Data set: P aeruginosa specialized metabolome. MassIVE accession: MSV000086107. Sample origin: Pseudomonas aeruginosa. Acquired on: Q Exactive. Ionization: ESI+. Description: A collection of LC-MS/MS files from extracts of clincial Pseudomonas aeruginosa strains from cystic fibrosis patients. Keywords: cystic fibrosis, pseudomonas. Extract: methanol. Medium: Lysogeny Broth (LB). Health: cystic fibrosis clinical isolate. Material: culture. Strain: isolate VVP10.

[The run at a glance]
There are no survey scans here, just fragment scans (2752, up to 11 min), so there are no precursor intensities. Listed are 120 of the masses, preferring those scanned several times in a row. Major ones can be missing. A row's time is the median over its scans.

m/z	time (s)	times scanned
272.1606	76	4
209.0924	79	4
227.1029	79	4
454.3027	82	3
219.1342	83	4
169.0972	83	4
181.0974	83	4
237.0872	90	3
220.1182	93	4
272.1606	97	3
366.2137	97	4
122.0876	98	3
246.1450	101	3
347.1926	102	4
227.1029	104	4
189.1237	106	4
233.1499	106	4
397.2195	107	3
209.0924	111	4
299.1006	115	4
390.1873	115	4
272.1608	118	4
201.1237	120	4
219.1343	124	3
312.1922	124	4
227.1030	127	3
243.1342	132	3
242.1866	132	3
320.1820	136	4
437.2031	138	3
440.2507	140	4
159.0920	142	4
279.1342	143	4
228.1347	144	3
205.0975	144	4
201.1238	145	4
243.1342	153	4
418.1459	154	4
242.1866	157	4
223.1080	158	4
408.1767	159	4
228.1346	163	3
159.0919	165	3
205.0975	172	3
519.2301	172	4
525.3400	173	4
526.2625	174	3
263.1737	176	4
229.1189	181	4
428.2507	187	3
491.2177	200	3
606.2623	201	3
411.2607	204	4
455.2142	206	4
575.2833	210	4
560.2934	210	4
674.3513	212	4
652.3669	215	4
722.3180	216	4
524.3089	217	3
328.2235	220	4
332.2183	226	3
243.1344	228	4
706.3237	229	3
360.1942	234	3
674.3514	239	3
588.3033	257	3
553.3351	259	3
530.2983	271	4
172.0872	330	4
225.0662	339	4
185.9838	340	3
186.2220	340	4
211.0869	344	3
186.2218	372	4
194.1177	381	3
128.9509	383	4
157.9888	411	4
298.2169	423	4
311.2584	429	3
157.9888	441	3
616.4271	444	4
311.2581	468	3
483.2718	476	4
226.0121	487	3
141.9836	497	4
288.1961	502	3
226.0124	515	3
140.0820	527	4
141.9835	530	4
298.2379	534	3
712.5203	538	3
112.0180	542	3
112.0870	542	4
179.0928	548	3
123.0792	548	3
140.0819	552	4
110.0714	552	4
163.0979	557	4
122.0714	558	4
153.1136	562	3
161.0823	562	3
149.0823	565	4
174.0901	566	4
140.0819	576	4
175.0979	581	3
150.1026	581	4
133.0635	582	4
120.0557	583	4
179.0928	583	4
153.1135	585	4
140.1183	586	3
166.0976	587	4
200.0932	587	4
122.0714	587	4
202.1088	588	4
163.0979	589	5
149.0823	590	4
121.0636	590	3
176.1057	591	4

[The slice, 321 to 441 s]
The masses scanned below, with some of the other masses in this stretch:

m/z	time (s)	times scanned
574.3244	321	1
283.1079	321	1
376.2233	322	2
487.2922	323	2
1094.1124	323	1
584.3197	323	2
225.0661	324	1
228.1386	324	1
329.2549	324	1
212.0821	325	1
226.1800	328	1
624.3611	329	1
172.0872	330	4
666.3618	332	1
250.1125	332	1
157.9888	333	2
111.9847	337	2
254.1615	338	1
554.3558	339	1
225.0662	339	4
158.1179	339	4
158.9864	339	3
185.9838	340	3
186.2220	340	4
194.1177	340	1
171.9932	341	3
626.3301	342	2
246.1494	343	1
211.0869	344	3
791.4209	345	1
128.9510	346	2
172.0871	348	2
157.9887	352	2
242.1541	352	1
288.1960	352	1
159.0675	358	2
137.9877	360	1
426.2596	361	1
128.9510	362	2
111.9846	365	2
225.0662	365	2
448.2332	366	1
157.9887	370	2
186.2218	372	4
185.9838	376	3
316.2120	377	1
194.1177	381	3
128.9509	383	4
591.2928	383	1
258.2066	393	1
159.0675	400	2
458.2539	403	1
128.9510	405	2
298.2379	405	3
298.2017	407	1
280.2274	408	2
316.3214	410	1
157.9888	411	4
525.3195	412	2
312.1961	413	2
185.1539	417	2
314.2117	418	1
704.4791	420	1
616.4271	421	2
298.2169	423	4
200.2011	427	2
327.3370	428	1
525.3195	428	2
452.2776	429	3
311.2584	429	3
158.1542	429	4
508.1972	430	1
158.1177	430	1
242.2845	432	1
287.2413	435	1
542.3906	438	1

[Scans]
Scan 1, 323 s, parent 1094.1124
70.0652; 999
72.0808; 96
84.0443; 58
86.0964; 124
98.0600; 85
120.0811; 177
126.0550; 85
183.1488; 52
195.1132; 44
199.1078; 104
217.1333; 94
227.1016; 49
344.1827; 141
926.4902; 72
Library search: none. Formula: undetermined. Low-mass fragments fit 126.0550 C6H8NO2+, 120.0811 C8H10N+, 98.0600 C5H8NO+, 86.0964 C5H12N+, 84.0443 C4H6NO+, 72.0808 C4H10N+, 70.0652 C4H8N+.

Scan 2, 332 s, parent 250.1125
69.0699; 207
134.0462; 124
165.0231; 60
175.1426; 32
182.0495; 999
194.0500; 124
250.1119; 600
[M+H]+ of C11H15N5S; best candidate, uncertain: N-(3-methylbut-2-enyl)-2-methylsulfanyl-7H-purin-6-amine, CSc1nc(NCC=C(C)C)c2[nH]cnc2n1.
Peaks: m/z 69.0699 C5H9+ | m/z 134.0462 C5H4N5+ | m/z 165.0231 C6H5N4S+ (C5H11N lost) | m/z 182.0495 C6H8N5S+ (C5H8 lost) | m/z 194.0500 C7H8N5S+ (C4H8 lost) | m/z 250.1119 C11H16N5S+ precursor
Structure candidates for C11H15N5S [M+H]+, most likely first: N-(3-methylbut-2-enyl)-2-methylsulfanyl-7H-purin-6-amine, CSc1nc(NCC=C(C)C)c2[nH]cnc2n1: 0.62 | none of these: 0.38

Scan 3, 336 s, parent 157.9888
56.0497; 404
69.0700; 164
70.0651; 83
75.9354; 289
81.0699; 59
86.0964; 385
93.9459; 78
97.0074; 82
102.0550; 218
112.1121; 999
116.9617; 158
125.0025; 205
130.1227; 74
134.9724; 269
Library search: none. Formula: undetermined.

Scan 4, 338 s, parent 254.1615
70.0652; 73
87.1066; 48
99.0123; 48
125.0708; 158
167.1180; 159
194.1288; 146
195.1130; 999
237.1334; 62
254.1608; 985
[M+H]+ of C11H19N5O2; a weak lead is Verpacamide A, NC(N)=NCCCC1NC(=O)C2CCCN2C1=O or something close to it.
Peaks: m/z 70.0652 C4H8N+ | m/z 125.0708 C6H9N2O+ | m/z 167.1180 C9H15N2O+ (C2H5N3O lost) | m/z 194.1288 C10H16N3O+ (CH4N2O lost) | m/z 195.1130 C10H15N2O2+ (CH5N3 lost) | m/z 254.1608 C11H20N5O2+ precursor

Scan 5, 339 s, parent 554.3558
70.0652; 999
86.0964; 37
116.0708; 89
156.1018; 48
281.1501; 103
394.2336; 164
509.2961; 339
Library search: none. Formula: undetermined. Low-mass fragments fit 116.0708 C5H10NO2+, 70.0652 C4H8N+.

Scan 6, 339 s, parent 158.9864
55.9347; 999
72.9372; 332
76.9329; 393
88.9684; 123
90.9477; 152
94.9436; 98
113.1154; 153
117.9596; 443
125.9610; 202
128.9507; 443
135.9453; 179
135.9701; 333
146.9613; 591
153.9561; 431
Likely inorganic or metal-containing ion.

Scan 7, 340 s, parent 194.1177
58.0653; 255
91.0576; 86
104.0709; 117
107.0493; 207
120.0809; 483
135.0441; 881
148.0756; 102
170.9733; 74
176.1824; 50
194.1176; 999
[M]+ of C11H16NO2; best candidate, uncertain: (4-carboxyphenyl)methyl-trimethylazanium, C[N+](C)(C)Cc1ccc(C(=O)O)cc1.
Peaks: m/z 58.0653 C3H8N+ | m/z 104.0709 C4H10NO2+ (C7H6 lost) | m/z 107.0493 C7H7O+ (C4H9NO lost) | m/z 120.0809 C8H10N+ (C3H6O2 lost) | m/z 135.0441 C8H7O2+ (C3H9N lost) | m/z 148.0756 C9H10NO+ (C2H6O lost) | m/z 194.1176 C11H16NO2+ precursor
Structure candidates for C11H16NO2 [M]+, most likely first: (4-carboxyphenyl)methyl-trimethylazanium, C[N+](C)(C)Cc1ccc(C(=O)O)cc1: 0.53 | (3-carboxyphenyl)methyl-trimethylazanium, C[N+](C)(C)Cc1cccc(C(=O)O)c1: 0.06 | none of these: 0.41

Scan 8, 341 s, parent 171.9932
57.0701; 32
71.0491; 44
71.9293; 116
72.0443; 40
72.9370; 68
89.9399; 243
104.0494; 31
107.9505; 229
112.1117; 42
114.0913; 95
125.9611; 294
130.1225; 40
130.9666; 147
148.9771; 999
Likely inorganic or metal-containing ion.

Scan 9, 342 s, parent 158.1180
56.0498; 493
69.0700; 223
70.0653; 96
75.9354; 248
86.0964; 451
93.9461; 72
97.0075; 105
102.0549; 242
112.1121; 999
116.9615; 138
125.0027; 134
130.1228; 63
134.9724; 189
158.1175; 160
Ion C8H16NO2+, likely [M+H]+ of C8H15NO2; structure open.
Peaks: m/z 56.0498 C3H6N+ | m/z 69.0700 C5H9+ (C3H7NO2 lost) | m/z 70.0653 C4H8N+ (C4H8O2 lost) | m/z 86.0964 C5H12N+ (C3H4O2 lost) | m/z 102.0549 C4H8NO2+ (C4H8 lost) | m/z 112.1121 C7H14N+ (CH2O2 lost) | m/z 130.1228 C7H16NO+ (CO lost) | m/z 158.1175 C8H16NO2+ precursor

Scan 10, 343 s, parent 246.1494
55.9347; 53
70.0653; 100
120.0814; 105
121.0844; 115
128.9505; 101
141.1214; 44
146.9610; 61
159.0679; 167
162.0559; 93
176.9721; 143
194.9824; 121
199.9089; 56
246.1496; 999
Ion formula C15H20NO2+; adduct and structure open. This scan alone may not settle the call.

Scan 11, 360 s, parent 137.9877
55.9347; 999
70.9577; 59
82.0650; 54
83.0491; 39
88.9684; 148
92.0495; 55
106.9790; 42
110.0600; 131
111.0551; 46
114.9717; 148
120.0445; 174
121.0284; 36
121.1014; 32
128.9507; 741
Likely inorganic or metal-containing ion.

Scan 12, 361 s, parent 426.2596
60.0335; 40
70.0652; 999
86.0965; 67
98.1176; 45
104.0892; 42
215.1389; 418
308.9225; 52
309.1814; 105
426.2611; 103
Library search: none. Ranked ion formulas (unconfirmed): C21H36N3O6+ 0.38. Low-mass fragments fit 86.0965 C5H12N+, 70.0652 C4H8N+.

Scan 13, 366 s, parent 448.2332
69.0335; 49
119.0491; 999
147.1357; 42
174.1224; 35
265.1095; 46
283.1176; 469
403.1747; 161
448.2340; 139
Tentative composition C24H34NO7+.
Peaks: m/z 69.0335 C4H5O+ | m/z 119.0491 C8H7O+ | m/z 283.1176 C14H19O6+ | m/z 403.1747 C22H27O7+ (C2H7N lost) | m/z 448.2340 C24H34NO7+ precursor

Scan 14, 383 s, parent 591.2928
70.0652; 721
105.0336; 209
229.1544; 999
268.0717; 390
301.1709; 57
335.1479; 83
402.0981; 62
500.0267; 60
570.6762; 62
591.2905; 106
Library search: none. Formula: undetermined. Low-mass fragments fit 70.0652 C4H8N+.

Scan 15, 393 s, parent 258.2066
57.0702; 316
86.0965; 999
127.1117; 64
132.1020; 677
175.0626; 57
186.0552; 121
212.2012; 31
Level 2: Leu-C8:0 | C14H27NO3 | [M+H]+ | CCCCCCCC(=O)NC(CC(C)C)C(=O)O Isomers are not excluded.
Peaks: m/z 57.0702 C4H9+ | m/z 86.0965 C5H12N+ | m/z 127.1117 C8H15O+ | m/z 132.1020 C6H14NO2+ | m/z 212.2012 C13H26NO+ (CH2O2 lost)

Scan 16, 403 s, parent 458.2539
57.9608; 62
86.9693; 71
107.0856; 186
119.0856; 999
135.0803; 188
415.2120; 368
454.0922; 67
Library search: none. Ranked ion formulas (unconfirmed): C26H36NO6+ 0.79. Under C26H36NO6+: assigned ions: 415.2120 C24H31O6+, 135.0803 C9H11O+, 119.0856 C9H11+, 107.0856 C8H11+.

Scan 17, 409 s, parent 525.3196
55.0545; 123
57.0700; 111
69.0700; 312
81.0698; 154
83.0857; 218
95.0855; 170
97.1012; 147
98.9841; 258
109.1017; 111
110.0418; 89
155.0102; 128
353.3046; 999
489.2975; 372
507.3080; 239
Tentatively the lipid LPG 19:1 (C25H49O9P, [M+H]+).
Peaks: m/z 55.0545 C4H7+ | m/z 57.0700 C4H9+ | m/z 69.0700 C5H9+ | m/z 81.0698 C6H9+ | m/z 83.0857 C6H11+ | m/z 95.0855 C7H11+ | m/z 97.1012 C7H13+ | m/z 98.9841 H4O4P+ | m/z 109.1017 C8H13+ | m/z 155.0102 C3H8O5P+ | m/z 353.3046 C22H41O3+ | m/z 489.2975 C25H46O7P+ (2 H2O lost) | m/z 507.3080 C25H48O8P+ (H2O lost)

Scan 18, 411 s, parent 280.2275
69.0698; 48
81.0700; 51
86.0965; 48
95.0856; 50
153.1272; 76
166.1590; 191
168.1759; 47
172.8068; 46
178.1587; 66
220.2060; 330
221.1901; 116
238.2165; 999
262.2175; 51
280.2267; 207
Ion formula C17H30NO2+; adduct and structure open.
Peaks: m/z 69.0698 C5H9+ | m/z 81.0700 C6H9+ | m/z 86.0965 C5H12N+ | m/z 95.0856 C7H11+ | m/z 153.1272 C10H17O+ | m/z 166.1590 C11H20N+ | m/z 178.1587 C12H20N+ | m/z 220.2060 C15H26N+ (C2H4O2 lost) | m/z 221.1901 C15H25O+ (C2H5NO lost) | m/z 238.2165 C15H28NO+ (C2H2O lost) | m/z 262.2175 C17H28NO+ (H2O lost) | m/z 280.2267 C17H30NO2+ precursor

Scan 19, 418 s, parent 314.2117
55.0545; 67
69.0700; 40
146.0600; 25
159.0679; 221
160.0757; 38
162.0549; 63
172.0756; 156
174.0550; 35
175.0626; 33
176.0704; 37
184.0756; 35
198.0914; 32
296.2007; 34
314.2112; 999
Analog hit: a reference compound | CCCCCC=CCc1c(C)c(O)c2ccccc2[n+]1[O-] | [M+H]+ | delta +28.0313 | +C2H4. So [M+H]+ of C20H27NO2. The link is tentative.
Peaks: m/z 146.0600 C9H8NO+ | m/z 159.0679 C10H9NO+• | m/z 160.0757 C10H10NO+ | m/z 162.0549 C9H8NO2+ | m/z 172.0756 C11H10NO+ | m/z 174.0550 C10H8NO2+ | m/z 175.0626 C10H9NO2+• | m/z 176.0704 C10H10NO2+ | m/z 184.0756 C12H10NO+ | m/z 198.0914 C13H12NO+ | m/z 296.2007 C20H26NO+ (H2O lost) | m/z 314.2112 C20H28NO2+ precursor

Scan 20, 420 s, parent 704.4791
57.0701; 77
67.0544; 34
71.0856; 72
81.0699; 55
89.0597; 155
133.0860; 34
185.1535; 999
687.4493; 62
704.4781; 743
Likely CCCCCCCCC(=O)OCCOCCOCCOCCOCCOCCOCCOCCOCCOCCOCCOCCO (C33H66O14, [M+NH4]+). Likely class: Fatty Acyls.
Peaks: m/z 57.0701 C4H9+ | m/z 71.0856 C5H11+ | m/z 81.0699 C6H9+ | m/z 89.0597 C4H9O2+ | m/z 185.1535 C11H21O2+ | m/z 704.4781 C33H70NO14+ precursor
Structure candidates for C33H66O14 [M+NH4]+, most likely first: CCCCCCCCC(=O)OCCOCCOCCOCCOCCOCCOCCOCCOCCOCCOCCOCCO: 0.71 | none of these: 0.29

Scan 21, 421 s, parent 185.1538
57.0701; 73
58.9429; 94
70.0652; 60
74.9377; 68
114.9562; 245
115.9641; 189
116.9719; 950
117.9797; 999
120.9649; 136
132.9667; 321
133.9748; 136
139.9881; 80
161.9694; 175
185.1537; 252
Ion formula C11H21O2+; adduct and structure open. May be an in-source fragment. Some main peaks are unassigned, so the spectrum may be mixed.

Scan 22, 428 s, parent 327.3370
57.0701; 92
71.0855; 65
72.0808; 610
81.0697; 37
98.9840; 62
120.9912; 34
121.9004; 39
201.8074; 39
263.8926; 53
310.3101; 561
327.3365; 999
[M+H]+ of C20H42N2O; probably palmitoylputrescine, CCCCCCCCCCCCCCCC(=O)NCCCCN or a near isomer.
Peaks: m/z 57.0701 C4H9+ | m/z 71.0855 C5H11+ | m/z 72.0808 C4H10N+ | m/z 81.0697 C6H9+ | m/z 310.3101 C20H40NO+ (NH3 lost) | m/z 327.3365 C20H43N2O+ precursor

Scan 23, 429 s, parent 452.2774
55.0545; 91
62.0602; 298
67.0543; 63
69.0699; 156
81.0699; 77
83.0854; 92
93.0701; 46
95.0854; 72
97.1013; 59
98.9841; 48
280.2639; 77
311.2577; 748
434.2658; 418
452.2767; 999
[M+H]+ of LPE 16:1, C21H42NO7P (rule-based lipid annotation).
Peaks: m/z 55.0545 C4H7+ | m/z 62.0602 C2H8NO+ | m/z 67.0543 C5H7+ | m/z 69.0699 C5H9+ | m/z 81.0699 C6H9+ | m/z 83.0854 C6H11+ | m/z 93.0701 C7H9+ | m/z 95.0854 C7H11+ | m/z 97.1013 C7H13+ | m/z 98.9841 H4O4P+ | m/z 280.2639 C18H34NO+ | m/z 311.2577 C19H35O3+ | m/z 434.2658 C21H41NO6P+ (H2O lost) | m/z 452.2767 C21H43NO7P+ precursor

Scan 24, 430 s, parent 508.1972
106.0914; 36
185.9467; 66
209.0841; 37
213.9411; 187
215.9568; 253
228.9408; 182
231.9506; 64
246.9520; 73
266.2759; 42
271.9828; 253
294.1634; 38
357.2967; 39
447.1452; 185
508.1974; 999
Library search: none. Formula: undetermined.

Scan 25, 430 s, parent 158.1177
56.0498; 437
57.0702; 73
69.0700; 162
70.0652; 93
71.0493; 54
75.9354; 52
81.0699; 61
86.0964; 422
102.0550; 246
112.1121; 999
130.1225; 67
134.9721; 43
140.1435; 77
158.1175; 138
Ion C8H16NO2+, likely [M+H]+ of C8H15NO2; structure open. Likely class: Carboxylic acids and derivatives.
Peaks: m/z 56.0498 C3H6N+ | m/z 57.0702 C4H9+ | m/z 69.0700 C5H9+ (C3H7NO2 lost) | m/z 70.0652 C4H8N+ (C4H8O2 lost) | m/z 71.0493 C4H7O+ (C4H9NO lost) | m/z 81.0699 C6H9+ (C2H7NO2 lost) | m/z 86.0964 C5H12N+ (C3H4O2 lost) | m/z 102.0550 C4H8NO2+ (C4H8 lost) | m/z 112.1121 C7H14N+ (CH2O2 lost) | m/z 130.1225 C7H16NO+ (CO lost) | m/z 158.1175 C8H16NO2+ precursor

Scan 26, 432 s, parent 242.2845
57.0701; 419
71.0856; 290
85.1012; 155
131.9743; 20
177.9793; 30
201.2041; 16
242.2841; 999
Ion formula C16H36N+; adduct and structure open.
Peaks: m/z 57.0701 C4H9+ | m/z 71.0856 C5H11+ | m/z 85.1012 C6H13+ | m/z 242.2841 C16H36N+ precursor

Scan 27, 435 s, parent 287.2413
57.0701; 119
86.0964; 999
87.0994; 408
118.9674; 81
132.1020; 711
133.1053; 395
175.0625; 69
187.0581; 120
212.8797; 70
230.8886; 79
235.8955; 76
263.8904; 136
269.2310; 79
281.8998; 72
[M+H]+ of C16H31NO3; a weak lead is 2-(decanoylamino)hexanoic acid, CCCCCCCCCC(=O)NC(CCCC)C(=O)O or something close to it. What was isolated is the M+1 isotope of that ion.

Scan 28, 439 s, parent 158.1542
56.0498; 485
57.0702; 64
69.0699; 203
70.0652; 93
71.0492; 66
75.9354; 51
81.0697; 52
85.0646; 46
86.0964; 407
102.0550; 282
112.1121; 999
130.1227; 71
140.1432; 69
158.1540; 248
Ion C9H20NO+, likely [M+H]+ of C9H19NO; structure open.
Peaks: m/z 56.0498 C3H6N+ | m/z 57.0702 C4H9+ | m/z 69.0699 C5H9+ (C4H11NO lost) | m/z 70.0652 C4H8N+ (C5H12O lost) | m/z 71.0492 C4H7O+ (C5H13N lost) | m/z 81.0697 C6H9+ | m/z 85.0646 C5H9O+ (C4H11N lost) | m/z 86.0964 C5H12N+ (C4H8O lost) | m/z 112.1121 C7H14N+ (C2H6O lost) | m/z 130.1227 C7H16NO+ (C2H4 lost) | m/z 140.1432 C9H18N+ (H2O lost) | m/z 158.1540 C9H20NO+ precursor

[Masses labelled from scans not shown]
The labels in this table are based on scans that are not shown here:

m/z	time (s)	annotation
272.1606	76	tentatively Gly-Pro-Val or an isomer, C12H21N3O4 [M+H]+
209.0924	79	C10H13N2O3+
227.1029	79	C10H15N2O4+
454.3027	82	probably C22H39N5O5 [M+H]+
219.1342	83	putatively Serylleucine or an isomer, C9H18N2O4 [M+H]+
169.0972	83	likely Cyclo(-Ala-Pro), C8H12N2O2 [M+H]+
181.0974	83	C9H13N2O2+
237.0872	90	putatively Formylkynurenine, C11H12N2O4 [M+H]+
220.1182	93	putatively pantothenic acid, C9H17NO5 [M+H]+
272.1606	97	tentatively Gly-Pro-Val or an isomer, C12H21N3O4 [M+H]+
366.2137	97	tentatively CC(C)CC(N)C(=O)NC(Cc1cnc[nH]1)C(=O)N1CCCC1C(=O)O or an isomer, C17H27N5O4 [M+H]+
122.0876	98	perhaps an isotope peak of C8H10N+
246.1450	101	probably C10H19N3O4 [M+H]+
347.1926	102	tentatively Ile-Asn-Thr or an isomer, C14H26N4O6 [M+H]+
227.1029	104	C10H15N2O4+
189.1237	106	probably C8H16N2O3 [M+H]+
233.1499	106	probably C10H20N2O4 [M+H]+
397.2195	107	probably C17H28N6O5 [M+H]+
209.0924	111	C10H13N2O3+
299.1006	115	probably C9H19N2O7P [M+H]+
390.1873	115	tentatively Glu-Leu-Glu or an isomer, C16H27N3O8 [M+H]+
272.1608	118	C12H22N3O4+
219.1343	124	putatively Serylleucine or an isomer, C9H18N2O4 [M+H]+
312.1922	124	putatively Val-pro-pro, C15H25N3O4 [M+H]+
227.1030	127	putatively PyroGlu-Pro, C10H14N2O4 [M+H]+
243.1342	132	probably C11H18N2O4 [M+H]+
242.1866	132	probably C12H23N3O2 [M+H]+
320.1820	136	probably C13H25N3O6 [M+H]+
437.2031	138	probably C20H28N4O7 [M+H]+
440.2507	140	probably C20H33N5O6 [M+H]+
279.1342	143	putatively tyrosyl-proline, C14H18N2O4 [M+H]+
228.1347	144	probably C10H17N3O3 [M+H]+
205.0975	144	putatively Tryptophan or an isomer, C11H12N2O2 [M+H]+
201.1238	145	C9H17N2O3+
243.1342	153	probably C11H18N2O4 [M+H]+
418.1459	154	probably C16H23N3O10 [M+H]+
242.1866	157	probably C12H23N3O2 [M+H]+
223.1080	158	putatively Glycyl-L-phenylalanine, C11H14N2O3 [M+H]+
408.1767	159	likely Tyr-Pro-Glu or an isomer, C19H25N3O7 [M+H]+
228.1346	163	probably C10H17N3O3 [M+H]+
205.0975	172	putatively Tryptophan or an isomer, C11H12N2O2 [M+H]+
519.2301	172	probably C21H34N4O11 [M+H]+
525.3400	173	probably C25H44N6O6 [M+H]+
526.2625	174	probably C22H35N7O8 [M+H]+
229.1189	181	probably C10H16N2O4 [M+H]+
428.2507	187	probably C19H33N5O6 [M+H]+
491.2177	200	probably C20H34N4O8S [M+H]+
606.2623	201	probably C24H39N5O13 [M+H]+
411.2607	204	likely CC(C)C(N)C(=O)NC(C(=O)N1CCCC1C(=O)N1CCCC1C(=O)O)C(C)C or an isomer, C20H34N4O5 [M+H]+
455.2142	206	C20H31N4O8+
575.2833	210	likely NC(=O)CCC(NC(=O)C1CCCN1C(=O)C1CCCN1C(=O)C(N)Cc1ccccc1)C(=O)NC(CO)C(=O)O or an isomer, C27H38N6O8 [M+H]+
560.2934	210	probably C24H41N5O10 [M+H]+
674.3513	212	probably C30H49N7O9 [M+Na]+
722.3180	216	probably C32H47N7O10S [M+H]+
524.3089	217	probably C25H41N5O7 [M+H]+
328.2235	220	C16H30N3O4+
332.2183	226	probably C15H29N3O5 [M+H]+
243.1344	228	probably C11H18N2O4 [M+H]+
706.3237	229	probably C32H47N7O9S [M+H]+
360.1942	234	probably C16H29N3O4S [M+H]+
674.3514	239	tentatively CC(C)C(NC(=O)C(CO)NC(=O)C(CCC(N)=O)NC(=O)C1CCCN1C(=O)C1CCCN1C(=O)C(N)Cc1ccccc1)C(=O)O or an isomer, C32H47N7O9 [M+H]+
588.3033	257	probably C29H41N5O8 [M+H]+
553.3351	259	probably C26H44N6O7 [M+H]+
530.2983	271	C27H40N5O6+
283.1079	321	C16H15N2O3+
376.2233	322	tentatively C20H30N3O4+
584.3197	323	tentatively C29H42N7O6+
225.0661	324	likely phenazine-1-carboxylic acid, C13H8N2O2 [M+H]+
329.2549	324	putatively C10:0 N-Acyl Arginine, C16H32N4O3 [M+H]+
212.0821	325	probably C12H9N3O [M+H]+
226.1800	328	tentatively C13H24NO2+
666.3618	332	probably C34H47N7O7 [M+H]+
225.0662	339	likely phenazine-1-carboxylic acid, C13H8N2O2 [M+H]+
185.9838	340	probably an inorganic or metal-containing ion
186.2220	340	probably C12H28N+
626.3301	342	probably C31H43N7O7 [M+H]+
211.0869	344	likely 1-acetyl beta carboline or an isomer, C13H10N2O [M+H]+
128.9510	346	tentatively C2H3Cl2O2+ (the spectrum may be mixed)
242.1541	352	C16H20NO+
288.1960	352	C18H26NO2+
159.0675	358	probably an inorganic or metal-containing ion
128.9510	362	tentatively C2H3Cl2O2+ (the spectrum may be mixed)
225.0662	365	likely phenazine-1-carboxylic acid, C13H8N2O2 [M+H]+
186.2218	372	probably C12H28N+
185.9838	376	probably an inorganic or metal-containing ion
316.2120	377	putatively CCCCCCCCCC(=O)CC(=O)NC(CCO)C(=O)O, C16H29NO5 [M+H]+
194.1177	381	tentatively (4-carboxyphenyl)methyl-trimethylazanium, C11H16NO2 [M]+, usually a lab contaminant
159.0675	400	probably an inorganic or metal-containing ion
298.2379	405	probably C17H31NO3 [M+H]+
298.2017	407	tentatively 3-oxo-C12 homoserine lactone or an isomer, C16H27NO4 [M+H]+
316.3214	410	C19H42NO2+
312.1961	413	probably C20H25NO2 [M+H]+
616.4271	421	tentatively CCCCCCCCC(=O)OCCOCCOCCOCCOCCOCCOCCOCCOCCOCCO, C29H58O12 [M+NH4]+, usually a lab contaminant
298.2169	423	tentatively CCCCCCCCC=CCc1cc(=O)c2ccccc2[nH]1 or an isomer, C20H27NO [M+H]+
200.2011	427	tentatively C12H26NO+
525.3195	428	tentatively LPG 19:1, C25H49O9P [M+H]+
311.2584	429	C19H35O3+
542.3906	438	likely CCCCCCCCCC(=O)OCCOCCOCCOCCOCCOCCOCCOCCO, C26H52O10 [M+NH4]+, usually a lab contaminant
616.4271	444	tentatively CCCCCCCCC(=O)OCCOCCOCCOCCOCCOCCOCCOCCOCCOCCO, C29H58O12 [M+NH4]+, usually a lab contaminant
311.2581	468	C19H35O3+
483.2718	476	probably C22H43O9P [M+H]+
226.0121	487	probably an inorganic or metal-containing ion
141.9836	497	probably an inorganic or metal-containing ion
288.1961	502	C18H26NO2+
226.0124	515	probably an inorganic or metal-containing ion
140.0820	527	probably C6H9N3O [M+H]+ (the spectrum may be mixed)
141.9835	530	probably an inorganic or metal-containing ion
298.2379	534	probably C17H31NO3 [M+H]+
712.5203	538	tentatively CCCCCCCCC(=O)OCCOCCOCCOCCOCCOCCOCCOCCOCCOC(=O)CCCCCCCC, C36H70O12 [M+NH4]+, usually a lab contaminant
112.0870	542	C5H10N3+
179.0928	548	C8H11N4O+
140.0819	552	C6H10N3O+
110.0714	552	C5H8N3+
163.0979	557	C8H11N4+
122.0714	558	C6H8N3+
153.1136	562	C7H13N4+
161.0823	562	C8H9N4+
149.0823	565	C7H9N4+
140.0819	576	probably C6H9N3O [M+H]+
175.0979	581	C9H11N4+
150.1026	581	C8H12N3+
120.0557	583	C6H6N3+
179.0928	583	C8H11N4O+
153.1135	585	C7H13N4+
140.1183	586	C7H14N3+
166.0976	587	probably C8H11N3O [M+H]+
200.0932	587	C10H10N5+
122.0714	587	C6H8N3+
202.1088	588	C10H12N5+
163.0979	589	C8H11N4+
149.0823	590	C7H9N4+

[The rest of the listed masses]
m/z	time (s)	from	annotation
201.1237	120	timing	probably [M+H-H2O]+ of the molecule that gives 219.1343 (putatively Serylleucine or an isomer)
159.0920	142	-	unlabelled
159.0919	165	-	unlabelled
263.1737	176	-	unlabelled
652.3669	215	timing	probably [M+H]+ of the molecule that gives 674.3513 (C30H49N7O9)
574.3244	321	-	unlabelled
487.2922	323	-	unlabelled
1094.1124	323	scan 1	unlabelled
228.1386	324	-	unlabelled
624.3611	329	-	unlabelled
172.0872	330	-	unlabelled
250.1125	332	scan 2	tentatively N-(3-methylbut-2-enyl)-2-methylsulfanyl-7H-purin-6-amine, C11H15N5S [M+H]+
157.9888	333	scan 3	unlabelled
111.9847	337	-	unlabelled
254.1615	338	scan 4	tentatively Verpacamide A or an isomer, C11H19N5O2 [M+H]+
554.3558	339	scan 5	unlabelled
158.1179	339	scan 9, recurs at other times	probably C8H15NO2 [M+H]+ (perhaps background, or a peak's tail)
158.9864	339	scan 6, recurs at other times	probably an inorganic or metal-containing ion (perhaps background, or a peak's tail)
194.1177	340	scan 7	tentatively (4-carboxyphenyl)methyl-trimethylazanium, C11H16NO2 [M]+, usually a lab contaminant
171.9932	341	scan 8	probably an inorganic or metal-containing ion
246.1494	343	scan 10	probably C15H20NO2+
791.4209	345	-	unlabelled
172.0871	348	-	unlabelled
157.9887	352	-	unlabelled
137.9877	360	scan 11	probably an inorganic or metal-containing ion
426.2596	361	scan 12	unlabelled
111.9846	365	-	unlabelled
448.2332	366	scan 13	tentatively C24H34NO7+
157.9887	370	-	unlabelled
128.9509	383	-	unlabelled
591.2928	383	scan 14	unlabelled
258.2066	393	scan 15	putatively Leu-C8:0 or an isomer, C14H27NO3 [M+H]+
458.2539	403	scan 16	unlabelled
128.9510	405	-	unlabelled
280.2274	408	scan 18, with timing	probably [M+H-H2O]+ of the molecule that gives 298.2379 (C17H31NO3)
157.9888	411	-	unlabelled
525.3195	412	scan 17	tentatively LPG 19:1, C25H49O9P [M+H]+
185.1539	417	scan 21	probably C11H21O2+ (the spectrum may be mixed)
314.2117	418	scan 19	probably C20H27NO2 [M+H]+
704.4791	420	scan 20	likely CCCCCCCCC(=O)OCCOCCOCCOCCOCCOCCOCCOCCOCCOCCOCCOCCO, C33H66O14 [M+NH4]+, usually a lab contaminant
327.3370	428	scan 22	likely palmitoylputrescine or an isomer, C20H42N2O [M+H]+
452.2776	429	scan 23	LPE 16:1, C21H42NO7P [M+H]+
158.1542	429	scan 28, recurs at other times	probably C9H19NO [M+H]+ (perhaps background, or a peak's tail)
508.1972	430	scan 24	unlabelled
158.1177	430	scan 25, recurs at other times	probably C8H15NO2 [M+H]+ (perhaps background, or a peak's tail)
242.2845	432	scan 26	C16H36N+
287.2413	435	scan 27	perhaps an isotope peak of C16H32NO3+
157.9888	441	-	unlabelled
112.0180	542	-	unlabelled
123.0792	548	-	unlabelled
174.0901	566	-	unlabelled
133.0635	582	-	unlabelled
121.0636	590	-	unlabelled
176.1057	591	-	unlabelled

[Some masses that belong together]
- At 124 s, 2 masses probably come from one molecule, putatively Serylleucine or an isomer (C9H18N2O4): 219.1343 [M+H]+ and 201.1237 [M+H-H2O]+.
- At 212 s, 2 masses probably come from one molecule, C30H49N7O9: 674.3513 [M+Na]+ and 652.3669 [M+H]+.
- At 405 s, 2 masses probably come from one molecule, C17H31NO3: 298.2379 [M+H]+ and 280.2274 [M+H-H2O]+.